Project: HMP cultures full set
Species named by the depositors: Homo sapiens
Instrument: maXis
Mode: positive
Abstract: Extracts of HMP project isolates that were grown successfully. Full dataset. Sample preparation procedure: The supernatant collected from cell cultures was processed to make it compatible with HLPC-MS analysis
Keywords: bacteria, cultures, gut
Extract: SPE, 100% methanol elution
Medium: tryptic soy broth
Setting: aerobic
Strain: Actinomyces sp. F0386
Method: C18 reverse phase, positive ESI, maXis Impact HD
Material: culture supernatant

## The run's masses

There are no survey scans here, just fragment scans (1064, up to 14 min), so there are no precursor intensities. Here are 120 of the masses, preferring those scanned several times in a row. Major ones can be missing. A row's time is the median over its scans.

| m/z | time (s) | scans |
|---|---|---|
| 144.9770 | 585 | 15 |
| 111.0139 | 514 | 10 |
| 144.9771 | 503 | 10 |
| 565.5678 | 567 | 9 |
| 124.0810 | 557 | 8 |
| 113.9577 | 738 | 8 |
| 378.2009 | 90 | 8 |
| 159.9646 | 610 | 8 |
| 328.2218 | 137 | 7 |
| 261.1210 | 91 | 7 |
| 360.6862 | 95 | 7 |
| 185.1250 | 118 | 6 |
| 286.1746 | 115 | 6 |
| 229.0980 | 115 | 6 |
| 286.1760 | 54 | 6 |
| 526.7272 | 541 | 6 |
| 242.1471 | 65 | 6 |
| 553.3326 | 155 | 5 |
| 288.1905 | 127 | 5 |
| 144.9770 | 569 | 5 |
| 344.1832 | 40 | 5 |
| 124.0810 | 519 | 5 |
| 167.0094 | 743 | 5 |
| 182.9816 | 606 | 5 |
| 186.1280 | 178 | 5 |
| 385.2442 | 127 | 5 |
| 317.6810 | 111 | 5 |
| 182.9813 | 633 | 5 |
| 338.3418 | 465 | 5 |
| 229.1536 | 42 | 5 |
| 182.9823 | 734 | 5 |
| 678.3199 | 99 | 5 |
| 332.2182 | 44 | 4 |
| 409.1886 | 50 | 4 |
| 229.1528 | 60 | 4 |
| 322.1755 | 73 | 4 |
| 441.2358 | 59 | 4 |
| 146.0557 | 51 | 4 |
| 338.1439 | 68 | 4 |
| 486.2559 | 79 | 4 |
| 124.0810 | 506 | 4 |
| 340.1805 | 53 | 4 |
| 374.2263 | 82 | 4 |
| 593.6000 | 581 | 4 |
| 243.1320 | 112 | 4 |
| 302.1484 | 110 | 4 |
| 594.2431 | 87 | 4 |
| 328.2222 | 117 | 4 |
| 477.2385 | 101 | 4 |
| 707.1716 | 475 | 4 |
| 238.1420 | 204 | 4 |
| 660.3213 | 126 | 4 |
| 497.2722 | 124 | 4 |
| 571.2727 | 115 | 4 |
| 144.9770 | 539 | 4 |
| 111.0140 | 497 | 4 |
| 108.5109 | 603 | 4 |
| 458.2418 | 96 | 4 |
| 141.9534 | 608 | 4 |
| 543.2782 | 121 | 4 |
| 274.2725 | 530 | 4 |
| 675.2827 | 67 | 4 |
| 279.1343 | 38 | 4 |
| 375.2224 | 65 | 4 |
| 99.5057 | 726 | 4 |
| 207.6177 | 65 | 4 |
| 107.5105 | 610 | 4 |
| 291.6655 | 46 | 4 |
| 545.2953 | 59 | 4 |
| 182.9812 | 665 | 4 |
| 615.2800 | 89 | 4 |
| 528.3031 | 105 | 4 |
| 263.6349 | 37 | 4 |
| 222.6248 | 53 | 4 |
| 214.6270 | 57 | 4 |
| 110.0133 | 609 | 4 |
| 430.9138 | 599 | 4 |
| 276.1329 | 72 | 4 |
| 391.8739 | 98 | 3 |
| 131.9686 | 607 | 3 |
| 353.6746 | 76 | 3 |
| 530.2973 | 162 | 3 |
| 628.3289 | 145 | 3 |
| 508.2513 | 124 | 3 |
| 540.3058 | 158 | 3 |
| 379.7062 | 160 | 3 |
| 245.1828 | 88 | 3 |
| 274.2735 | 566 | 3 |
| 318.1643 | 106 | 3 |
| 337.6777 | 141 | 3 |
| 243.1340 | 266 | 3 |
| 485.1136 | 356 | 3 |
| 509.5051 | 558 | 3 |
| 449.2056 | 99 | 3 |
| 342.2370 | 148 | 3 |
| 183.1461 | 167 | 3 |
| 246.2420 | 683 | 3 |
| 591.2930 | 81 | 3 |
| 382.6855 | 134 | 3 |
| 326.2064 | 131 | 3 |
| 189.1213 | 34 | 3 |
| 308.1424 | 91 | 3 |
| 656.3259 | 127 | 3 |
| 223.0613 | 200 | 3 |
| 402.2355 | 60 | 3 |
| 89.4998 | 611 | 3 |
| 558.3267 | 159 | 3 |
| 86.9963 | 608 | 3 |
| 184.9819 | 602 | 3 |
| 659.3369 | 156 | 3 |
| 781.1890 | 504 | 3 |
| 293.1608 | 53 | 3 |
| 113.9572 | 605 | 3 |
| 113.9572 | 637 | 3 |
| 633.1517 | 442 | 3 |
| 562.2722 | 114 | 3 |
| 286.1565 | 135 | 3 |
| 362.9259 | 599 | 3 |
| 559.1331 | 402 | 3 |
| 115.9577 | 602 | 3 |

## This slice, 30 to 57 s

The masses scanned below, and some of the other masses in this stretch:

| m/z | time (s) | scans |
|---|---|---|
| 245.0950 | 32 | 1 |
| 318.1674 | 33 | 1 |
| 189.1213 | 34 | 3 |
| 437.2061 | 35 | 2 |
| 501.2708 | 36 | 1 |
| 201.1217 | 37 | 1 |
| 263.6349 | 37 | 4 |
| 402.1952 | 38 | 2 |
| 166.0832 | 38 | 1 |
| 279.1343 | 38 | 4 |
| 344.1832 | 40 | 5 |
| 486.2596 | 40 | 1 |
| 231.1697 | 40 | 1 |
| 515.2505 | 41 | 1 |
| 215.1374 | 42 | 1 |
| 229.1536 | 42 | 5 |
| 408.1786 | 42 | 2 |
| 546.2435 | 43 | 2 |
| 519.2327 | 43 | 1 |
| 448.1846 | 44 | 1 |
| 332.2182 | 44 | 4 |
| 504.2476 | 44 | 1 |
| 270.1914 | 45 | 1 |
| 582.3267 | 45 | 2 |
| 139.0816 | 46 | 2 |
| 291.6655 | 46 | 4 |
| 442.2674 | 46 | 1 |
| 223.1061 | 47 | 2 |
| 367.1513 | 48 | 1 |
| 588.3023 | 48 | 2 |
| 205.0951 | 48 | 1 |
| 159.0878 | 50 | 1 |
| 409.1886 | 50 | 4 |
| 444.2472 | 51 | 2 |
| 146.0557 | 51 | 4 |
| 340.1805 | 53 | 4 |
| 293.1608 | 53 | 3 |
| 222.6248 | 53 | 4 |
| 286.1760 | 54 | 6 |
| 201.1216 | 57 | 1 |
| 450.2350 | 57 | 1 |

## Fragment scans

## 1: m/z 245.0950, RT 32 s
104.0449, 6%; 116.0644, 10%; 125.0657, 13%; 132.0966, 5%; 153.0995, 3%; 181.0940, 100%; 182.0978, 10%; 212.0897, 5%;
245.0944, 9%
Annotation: Ion formula C10H17N2O3S+; adduct and structure open. This scan alone may not settle the call. Some main peaks are unassigned, so the spectrum may be mixed.

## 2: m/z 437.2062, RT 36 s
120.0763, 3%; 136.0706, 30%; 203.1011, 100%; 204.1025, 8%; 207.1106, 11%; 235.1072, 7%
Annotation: C20H29N4O7+; most likely C20H28N4O7 as [M+H]+. No structure assigned. Class: Polypeptides.
Ranked candidates for C20H28N4O7 [M+H]+:
  CC(N)C(=O)NC(Cc1ccc(O)cc1)C(=O)N1CCCC1C(=O)NC(CO)C(=O)O (in silico): 0.21
  not listed: 0.79
Peaks:
  235.1072 = C12H15N2O3+
  207.1106 = C11H15N2O2+
  203.1011 = C8H15N2O4+
  136.0706 = C3H10N3O3+

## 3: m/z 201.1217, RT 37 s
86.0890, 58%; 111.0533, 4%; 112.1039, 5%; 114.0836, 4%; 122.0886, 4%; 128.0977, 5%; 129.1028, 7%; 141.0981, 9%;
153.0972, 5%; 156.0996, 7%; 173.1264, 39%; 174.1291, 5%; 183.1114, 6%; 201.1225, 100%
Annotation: Best ion formula, uncertain: C9H17N2O3+. This scan alone may not settle the call.

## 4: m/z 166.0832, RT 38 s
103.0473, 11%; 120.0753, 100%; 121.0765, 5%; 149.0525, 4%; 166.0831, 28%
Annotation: Ranked ion formulas (unconfirmed): C4H12N3O4+ 0.11. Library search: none.

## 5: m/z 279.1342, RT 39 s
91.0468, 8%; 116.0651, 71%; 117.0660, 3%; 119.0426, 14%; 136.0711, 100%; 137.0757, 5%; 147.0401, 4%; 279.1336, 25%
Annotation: Ion formula C14H19N2O4+; adduct and structure open. This scan alone may not settle the call. Some main peaks are unassigned, so the spectrum may be mixed.

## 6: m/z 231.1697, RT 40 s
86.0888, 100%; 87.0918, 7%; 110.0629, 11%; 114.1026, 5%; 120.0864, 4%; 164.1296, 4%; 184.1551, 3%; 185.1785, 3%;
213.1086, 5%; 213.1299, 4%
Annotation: Ion formula C11H23N2O3+; adduct and structure open. This scan alone may not settle the call. Some main peaks are unassigned, so the spectrum may be mixed.

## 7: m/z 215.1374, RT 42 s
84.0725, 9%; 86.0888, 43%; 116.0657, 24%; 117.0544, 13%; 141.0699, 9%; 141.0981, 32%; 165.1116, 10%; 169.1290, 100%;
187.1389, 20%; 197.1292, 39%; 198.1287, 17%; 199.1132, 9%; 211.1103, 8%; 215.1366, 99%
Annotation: Ion formula C10H19N2O3+; adduct and structure open. This scan alone may not settle the call.

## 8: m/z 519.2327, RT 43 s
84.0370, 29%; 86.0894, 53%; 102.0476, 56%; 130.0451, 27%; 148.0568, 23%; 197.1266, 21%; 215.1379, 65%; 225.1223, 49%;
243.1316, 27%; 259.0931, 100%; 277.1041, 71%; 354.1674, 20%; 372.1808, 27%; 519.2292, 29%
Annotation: C21H35N4O11+; most likely C21H34N4O11 as [M+H]+. No structure assigned. This scan alone may not settle the call.
Peaks:
  519.2292 = C21H35N4O11+ (precursor)
  372.1808 = C19H24N4O4+•
  259.0931 = C10H15N2O6+
  243.1316 = C11H19N2O4+
  225.1223 = C11H17N2O3+
  215.1379 = C10H19N2O3+
  197.1266 = C10H17N2O2+

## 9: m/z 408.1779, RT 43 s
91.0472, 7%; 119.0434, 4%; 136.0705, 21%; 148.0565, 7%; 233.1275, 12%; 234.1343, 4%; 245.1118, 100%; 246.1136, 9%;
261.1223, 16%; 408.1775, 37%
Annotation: Likely Tyr-Pro-Glu, NC(Cc1ccc(O)cc1)C(=O)N1CCCC1C(=O)NC(CCC(=O)O)C(=O)O or a close isomer (C19H25N3O7, [M+H]+).
Peaks:
  408.1775 = C19H26N3O7+ (precursor)
  261.1223 = C14H17N2O3+ (loss of C5H9NO4)
  245.1118 = C10H17N2O5+ (loss of C9H9NO2)
  234.1343 = C10H20NO5+ (loss of C9H6N2O2)
  233.1275 = C13H17N2O2+ (loss of C6H9NO5)
  136.0705 = C3H10N3O3+

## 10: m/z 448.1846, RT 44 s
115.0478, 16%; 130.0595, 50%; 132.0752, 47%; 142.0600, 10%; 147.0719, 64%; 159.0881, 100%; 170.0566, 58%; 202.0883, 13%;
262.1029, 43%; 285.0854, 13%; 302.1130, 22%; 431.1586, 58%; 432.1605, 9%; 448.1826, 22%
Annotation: [M+H]+ of C20H25N5O7; a weak lead is NC(=O)CCC(NC(=O)C(CC(=O)O)NC(=O)C(N)Cc1c[nH]c2ccccc12)C(=O)O or something close to it. Class: Polypeptides.
Peaks:
  448.1826 = C20H26N5O7+ (precursor)
  302.1130 = C15H16N3O4+ (loss of C5H10N2O3)
  285.0854 = C15H13N2O4+ (loss of C5H13N3O3)
  262.1029 = C9H16N3O6+ (loss of C11H10N2O)
  159.0881 = C5H11N4O2+
  142.0600 = C5H8N3O2+
  132.0752 = C4H10N3O2+
  130.0595 = C4H8N3O2+

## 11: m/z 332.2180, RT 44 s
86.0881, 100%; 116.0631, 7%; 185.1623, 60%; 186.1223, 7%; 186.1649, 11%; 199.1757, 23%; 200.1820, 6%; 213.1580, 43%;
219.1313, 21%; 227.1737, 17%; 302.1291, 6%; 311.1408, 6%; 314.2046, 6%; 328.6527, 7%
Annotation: Ion formula C15H30N3O5+; adduct and structure open. This scan alone may not settle the call. Some main peaks are unassigned, so the spectrum may be mixed.

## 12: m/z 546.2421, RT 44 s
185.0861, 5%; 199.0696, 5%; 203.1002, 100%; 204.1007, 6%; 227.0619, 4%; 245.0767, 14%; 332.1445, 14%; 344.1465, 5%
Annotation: C22H36N5O11+; most likely C22H35N5O11 as [M+H]+. No structure assigned. This scan alone may not settle the call.
Ranked candidates for C22H35N5O11 [M+H]+:
  CC(C)C(NC(=O)C(CC(=O)O)NC(=O)C(N)CCC(=O)O)C(=O)N1CCCC1C(=O)NC(CO)C(=O)O (in silico): 0.08
  CC(C)C(NC(=O)C(CCC(=O)O)NC(=O)C(N)CC(=O)O)C(=O)N1CCCC1C(=O)NC(CO)C(=O)O (in silico): 0.05
  not listed: 0.87
Peaks:
  332.1445 = C13H22N3O7+
  245.0767 = C9H13N2O6+
  227.0619 = C4H11N4O7+

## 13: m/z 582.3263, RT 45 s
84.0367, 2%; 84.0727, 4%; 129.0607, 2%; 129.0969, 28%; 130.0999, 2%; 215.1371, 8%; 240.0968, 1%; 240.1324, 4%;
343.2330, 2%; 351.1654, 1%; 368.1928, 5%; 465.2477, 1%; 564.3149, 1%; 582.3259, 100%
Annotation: C26H44N7O8+; most likely C26H43N7O8 as [M+H]+. No structure assigned.

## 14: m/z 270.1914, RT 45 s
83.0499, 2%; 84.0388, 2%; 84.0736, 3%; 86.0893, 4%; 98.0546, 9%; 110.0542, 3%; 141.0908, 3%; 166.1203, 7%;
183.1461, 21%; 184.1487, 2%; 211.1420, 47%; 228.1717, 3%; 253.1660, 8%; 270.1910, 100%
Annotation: C12H24N5O2+; most likely C12H23N5O2 as [M+H]+. No structure assigned.
Ranked candidates for C12H23N5O2 [M+H]+:
  cyclo(L-Leu-Arg), CC(C)CC1NC(=O)C(CCCNC(=N)N)NC1=O: 0.15
  not listed: 0.85
Peaks:
  270.1910 = C12H24N5O2+ (precursor)
  253.1660 = C12H21N4O2+ (loss of NH3)
  228.1717 = C11H22N3O2+ (loss of CH2N2)
  166.1203 = C8H14N4+•
  141.0908 = C8H13O2+ (loss of C4H11N5)
  83.0499 = C5H7O+ (loss of C7H17N5O)

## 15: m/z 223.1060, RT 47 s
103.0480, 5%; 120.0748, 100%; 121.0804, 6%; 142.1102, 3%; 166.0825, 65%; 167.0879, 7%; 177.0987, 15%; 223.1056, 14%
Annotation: Best ion formula, uncertain: C11H15N2O3+. This scan alone may not settle the call. Some main peaks are unassigned, so the spectrum may be mixed.

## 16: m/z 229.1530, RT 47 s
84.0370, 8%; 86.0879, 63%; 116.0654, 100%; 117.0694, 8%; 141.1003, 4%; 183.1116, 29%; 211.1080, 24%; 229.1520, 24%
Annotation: Best ion formula, uncertain: C11H21N2O3+. This scan alone may not settle the call. Some main peaks are unassigned, so the spectrum may be mixed.

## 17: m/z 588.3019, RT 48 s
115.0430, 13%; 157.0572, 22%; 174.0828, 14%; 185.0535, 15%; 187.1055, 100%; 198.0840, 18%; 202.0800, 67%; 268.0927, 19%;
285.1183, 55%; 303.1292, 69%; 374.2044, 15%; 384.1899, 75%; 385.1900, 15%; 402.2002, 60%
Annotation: Best ion formula, uncertain: C24H42N7O10+.
Peaks:
  385.1900 = C13H29N4O9+
  384.1899 = C21H26N3O4+

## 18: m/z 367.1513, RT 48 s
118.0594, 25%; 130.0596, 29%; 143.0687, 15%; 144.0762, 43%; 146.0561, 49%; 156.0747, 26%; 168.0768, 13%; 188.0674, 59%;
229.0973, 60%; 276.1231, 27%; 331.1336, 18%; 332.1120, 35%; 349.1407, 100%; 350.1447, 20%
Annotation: Likely 1-beta-D-Glucopyranosyl-L-tryptophan, NC(Cc1cn(C2OC(CO)C(O)C(O)C2O)c2ccccc12)C(=O)O or a close isomer (C17H22N2O7, [M+H]+).
Ranked candidates for C17H22N2O7 [M+H]+:
  1-beta-D-Glucopyranosyl-L-tryptophan, NC(Cc1cn(C2OC(CO)C(O)C(O)C2O)c2ccccc12)C(=O)O: 0.19
  Tryptophan 2-C-mannoside, NC(Cc1c(C2OC(CO)C(O)C(O)C2O)[nH]c2ccccc12)C(=O)O: 0.11
  not listed: 0.70
Peaks:
  349.1407 = C17H21N2O6+ (loss of H2O)
  332.1120 = C17H18NO6+ (loss of H2O + NH3)
  276.1231 = C15H18NO4+ (loss of C2H5NO3)
  229.0973 = C13H13N2O2+ (loss of C4H10O5)
  168.0768 = C9H12O3+•
  143.0687 = C7H11O3+

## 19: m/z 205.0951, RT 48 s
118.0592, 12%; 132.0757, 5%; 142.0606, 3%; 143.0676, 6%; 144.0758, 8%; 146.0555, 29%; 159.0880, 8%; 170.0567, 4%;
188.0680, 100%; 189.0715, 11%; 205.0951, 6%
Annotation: Neutral losses: NH3 to 188.0680. Ranked ion formulas (unconfirmed): C9H12F3N2+ 0.29. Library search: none.

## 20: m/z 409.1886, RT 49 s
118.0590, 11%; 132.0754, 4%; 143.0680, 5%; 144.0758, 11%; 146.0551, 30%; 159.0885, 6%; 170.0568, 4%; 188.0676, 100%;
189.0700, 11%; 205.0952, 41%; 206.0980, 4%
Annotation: Ion formula C22H25N4O4+; adduct and structure open.
Peaks:
  205.0952 = C11H13N2O2+
  188.0676 = C9H8N4O+•
  146.0551 = C4H8N3O3+
  144.0758 = C5H10N3O2+

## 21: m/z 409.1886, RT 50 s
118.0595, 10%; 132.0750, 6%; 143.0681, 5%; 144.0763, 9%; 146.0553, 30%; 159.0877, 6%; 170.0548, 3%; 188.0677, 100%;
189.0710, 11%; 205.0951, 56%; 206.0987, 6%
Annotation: Ion formula C22H25N4O4+; adduct and structure open.
Peaks:
  205.0951 = C11H13N2O2+
  188.0677 = C9H8N4O+•
  159.0877 = C5H11N4O2+
  146.0553 = C4H8N3O3+
  144.0763 = C5H10N3O2+
  118.0595 = C3H8N3O2+

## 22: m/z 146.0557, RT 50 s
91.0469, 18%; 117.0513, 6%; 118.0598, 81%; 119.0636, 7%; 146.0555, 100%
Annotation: Neutral losses: CO to 118.0598. Ranked ion formulas (unconfirmed): C4H8N3O3+ 0.19. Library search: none.

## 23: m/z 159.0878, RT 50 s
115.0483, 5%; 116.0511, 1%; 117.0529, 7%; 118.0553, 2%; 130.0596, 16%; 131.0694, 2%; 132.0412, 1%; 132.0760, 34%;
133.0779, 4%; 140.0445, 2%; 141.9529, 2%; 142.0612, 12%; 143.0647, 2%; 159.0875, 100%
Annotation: Best ion formula, uncertain: C5H11N4O2+.
Peaks:
  159.0875 = C5H11N4O2+ (precursor)
  142.0612 = C5H8N3O2+ (loss of NH3)
  132.0760 = C4H10N3O2+ (loss of HCN)
  130.0596 = C4H8N3O2+ (loss of CH3N)

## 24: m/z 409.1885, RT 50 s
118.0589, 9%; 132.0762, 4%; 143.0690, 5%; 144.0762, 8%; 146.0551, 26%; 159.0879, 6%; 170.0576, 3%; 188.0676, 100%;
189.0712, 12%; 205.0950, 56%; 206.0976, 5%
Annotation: Ion formula C22H25N4O4+; adduct and structure open.
Peaks:
  205.0950 = C11H13N2O2+
  188.0676 = C9H8N4O+•
  159.0879 = C5H11N4O2+
  146.0551 = C4H8N3O3+
  144.0762 = C5H10N3O2+
  143.0690 = C7H11O3+
  132.0762 = C4H10N3O2+

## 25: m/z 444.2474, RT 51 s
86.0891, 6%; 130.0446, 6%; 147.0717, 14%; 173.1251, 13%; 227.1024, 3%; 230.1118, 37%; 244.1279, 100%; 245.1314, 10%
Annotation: C19H34N5O7+; most likely C19H33N5O7 as [M+H]+. No structure assigned.
Ranked candidates for C19H33N5O7 [M+H]+:
  CCC(C)C(NC(=O)C(N)CO)C(=O)N1CCCC1C(=O)NC(CCC(N)=O)C(=O)O (in silico): 0.13
  CC(C)CC(NC(=O)C(N)CO)C(=O)N1CCCC1C(=O)NC(CCC(N)=O)C(=O)O (in silico): 0.06
  not listed: 0.81
Peaks:
  244.1279 = C10H18N3O4+
  230.1118 = C9H16N3O4+

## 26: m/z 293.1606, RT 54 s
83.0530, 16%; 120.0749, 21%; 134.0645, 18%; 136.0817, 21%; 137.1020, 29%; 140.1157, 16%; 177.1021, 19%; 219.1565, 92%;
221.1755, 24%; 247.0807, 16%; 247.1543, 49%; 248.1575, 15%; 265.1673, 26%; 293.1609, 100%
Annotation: Ion formula C14H21N4O3+; adduct and structure open. This scan alone may not settle the call.

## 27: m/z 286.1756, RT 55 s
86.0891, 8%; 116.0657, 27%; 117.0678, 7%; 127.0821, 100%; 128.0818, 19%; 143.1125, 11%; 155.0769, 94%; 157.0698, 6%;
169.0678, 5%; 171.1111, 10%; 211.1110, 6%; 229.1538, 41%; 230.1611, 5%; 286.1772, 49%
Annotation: C13H24N3O4+; most likely C13H23N3O4 as [M+H]+. No structure assigned. Some main peaks are unassigned, so the spectrum may be mixed.

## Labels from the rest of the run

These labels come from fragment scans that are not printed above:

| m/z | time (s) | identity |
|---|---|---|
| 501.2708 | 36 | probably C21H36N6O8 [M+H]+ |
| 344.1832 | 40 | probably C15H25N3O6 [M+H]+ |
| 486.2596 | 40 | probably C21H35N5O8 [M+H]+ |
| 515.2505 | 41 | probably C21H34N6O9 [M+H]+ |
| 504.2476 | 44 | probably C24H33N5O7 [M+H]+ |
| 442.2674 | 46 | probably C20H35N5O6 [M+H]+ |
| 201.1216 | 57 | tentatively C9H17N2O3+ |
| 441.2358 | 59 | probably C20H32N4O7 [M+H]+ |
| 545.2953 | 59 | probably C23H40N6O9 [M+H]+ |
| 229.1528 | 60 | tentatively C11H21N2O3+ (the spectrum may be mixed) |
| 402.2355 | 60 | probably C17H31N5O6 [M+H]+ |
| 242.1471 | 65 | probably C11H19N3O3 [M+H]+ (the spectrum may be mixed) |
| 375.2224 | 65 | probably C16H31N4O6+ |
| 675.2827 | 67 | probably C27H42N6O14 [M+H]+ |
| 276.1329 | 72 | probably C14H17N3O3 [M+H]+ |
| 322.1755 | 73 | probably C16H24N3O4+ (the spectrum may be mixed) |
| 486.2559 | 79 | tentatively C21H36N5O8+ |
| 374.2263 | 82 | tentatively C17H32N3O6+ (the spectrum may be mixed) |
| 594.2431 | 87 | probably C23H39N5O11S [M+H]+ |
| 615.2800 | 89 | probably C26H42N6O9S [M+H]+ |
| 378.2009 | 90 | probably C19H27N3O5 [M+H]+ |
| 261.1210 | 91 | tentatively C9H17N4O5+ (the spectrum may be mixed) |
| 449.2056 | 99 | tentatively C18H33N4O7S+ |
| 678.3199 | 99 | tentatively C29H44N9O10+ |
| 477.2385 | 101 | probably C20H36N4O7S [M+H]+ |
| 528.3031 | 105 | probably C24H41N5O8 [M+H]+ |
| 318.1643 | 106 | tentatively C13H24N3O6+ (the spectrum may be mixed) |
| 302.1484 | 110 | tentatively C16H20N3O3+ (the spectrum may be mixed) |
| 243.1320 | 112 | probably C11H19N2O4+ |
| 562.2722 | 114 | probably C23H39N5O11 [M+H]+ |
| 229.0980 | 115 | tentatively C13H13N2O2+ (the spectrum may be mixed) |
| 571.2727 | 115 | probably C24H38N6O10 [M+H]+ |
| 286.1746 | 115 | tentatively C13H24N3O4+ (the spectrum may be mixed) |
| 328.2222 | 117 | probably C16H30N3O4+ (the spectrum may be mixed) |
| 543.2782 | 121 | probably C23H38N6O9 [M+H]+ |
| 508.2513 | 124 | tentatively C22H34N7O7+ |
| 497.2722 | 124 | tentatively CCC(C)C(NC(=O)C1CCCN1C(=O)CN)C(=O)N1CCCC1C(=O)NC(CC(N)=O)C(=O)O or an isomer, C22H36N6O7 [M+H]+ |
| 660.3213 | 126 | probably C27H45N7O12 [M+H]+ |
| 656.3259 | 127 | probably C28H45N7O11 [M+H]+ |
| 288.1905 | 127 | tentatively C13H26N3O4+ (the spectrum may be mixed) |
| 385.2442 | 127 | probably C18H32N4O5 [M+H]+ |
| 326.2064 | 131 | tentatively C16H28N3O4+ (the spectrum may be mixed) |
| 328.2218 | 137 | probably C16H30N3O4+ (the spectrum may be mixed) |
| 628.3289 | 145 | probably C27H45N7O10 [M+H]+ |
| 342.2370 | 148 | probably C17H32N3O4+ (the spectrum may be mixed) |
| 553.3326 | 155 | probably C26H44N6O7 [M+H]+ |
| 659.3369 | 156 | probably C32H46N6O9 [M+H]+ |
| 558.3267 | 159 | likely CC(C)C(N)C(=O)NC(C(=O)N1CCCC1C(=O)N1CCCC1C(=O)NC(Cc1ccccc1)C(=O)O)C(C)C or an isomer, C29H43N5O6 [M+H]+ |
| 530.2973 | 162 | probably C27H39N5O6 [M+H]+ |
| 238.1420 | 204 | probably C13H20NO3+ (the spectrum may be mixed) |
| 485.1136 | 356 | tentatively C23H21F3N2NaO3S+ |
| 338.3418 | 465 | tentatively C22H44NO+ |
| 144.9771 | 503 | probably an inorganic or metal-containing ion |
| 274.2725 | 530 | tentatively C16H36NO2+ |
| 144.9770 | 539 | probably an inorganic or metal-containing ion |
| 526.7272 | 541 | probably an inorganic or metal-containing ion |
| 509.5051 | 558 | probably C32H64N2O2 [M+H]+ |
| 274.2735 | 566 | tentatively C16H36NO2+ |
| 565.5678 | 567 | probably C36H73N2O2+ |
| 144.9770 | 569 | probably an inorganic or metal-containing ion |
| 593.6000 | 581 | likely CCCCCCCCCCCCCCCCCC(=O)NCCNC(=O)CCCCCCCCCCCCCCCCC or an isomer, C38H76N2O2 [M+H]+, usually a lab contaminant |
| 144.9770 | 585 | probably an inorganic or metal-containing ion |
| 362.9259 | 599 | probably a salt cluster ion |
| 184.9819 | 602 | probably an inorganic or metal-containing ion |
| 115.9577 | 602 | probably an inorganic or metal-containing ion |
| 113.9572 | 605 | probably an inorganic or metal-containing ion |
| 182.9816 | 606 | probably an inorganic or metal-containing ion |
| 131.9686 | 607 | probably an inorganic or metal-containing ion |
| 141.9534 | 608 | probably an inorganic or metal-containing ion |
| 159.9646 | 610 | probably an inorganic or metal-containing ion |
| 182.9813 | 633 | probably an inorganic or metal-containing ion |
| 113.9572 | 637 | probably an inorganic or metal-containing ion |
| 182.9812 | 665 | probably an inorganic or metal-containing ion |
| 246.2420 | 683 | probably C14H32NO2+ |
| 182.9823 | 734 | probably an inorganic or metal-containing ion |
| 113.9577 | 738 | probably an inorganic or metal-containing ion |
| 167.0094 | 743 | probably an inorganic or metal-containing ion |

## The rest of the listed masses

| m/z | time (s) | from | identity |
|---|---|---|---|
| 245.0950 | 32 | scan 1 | probably C10H17N2O3S+ (the spectrum may be mixed) |
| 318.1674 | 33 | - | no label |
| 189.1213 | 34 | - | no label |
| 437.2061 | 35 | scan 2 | probably C20H28N4O7 [M+H]+ |
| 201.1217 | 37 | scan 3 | tentatively C9H17N2O3+ |
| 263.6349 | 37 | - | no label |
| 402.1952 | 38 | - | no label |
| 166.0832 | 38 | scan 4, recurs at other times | no label (perhaps background, or a peak's tail) |
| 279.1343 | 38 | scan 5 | probably C14H19N2O4+ (the spectrum may be mixed) |
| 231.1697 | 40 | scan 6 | probably C11H23N2O3+ (the spectrum may be mixed) |
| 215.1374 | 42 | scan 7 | probably C10H19N2O3+ |
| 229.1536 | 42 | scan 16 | tentatively C11H21N2O3+ (the spectrum may be mixed) |
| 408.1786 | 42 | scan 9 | likely Tyr-Pro-Glu or an isomer, C19H25N3O7 [M+H]+ |
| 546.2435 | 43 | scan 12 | probably C22H35N5O11 [M+H]+ |
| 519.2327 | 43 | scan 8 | probably C21H34N4O11 [M+H]+ |
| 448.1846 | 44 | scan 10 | tentatively NC(=O)CCC(NC(=O)C(CC(=O)O)NC(=O)C(N)Cc1c[nH]c2ccccc12)C(=O)O or an isomer, C20H25N5O7 [M+H]+ |
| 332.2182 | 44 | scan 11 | probably C15H30N3O5+ (the spectrum may be mixed) |
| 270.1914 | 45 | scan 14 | probably C12H23N5O2 [M+H]+ |
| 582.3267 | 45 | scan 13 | probably C26H43N7O8 [M+H]+ |
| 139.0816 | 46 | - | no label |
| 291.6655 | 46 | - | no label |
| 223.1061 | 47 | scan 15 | tentatively C11H15N2O3+ (the spectrum may be mixed) |
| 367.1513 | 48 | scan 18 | likely 1-beta-D-Glucopyranosyl-L-tryptophan or an isomer, C17H22N2O7 [M+H]+ |
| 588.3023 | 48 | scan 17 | tentatively C24H42N7O10+ |
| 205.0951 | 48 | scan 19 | no label |
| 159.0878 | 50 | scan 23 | tentatively C5H11N4O2+ |
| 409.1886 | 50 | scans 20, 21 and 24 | C22H25N4O4+ |
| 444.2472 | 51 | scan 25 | probably C19H33N5O7 [M+H]+ |
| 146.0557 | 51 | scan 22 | no label |
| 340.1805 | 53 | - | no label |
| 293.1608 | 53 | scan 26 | probably C14H21N4O3+ |
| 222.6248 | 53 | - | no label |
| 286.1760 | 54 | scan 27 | probably C13H23N3O4 [M+H]+ (the spectrum may be mixed) |
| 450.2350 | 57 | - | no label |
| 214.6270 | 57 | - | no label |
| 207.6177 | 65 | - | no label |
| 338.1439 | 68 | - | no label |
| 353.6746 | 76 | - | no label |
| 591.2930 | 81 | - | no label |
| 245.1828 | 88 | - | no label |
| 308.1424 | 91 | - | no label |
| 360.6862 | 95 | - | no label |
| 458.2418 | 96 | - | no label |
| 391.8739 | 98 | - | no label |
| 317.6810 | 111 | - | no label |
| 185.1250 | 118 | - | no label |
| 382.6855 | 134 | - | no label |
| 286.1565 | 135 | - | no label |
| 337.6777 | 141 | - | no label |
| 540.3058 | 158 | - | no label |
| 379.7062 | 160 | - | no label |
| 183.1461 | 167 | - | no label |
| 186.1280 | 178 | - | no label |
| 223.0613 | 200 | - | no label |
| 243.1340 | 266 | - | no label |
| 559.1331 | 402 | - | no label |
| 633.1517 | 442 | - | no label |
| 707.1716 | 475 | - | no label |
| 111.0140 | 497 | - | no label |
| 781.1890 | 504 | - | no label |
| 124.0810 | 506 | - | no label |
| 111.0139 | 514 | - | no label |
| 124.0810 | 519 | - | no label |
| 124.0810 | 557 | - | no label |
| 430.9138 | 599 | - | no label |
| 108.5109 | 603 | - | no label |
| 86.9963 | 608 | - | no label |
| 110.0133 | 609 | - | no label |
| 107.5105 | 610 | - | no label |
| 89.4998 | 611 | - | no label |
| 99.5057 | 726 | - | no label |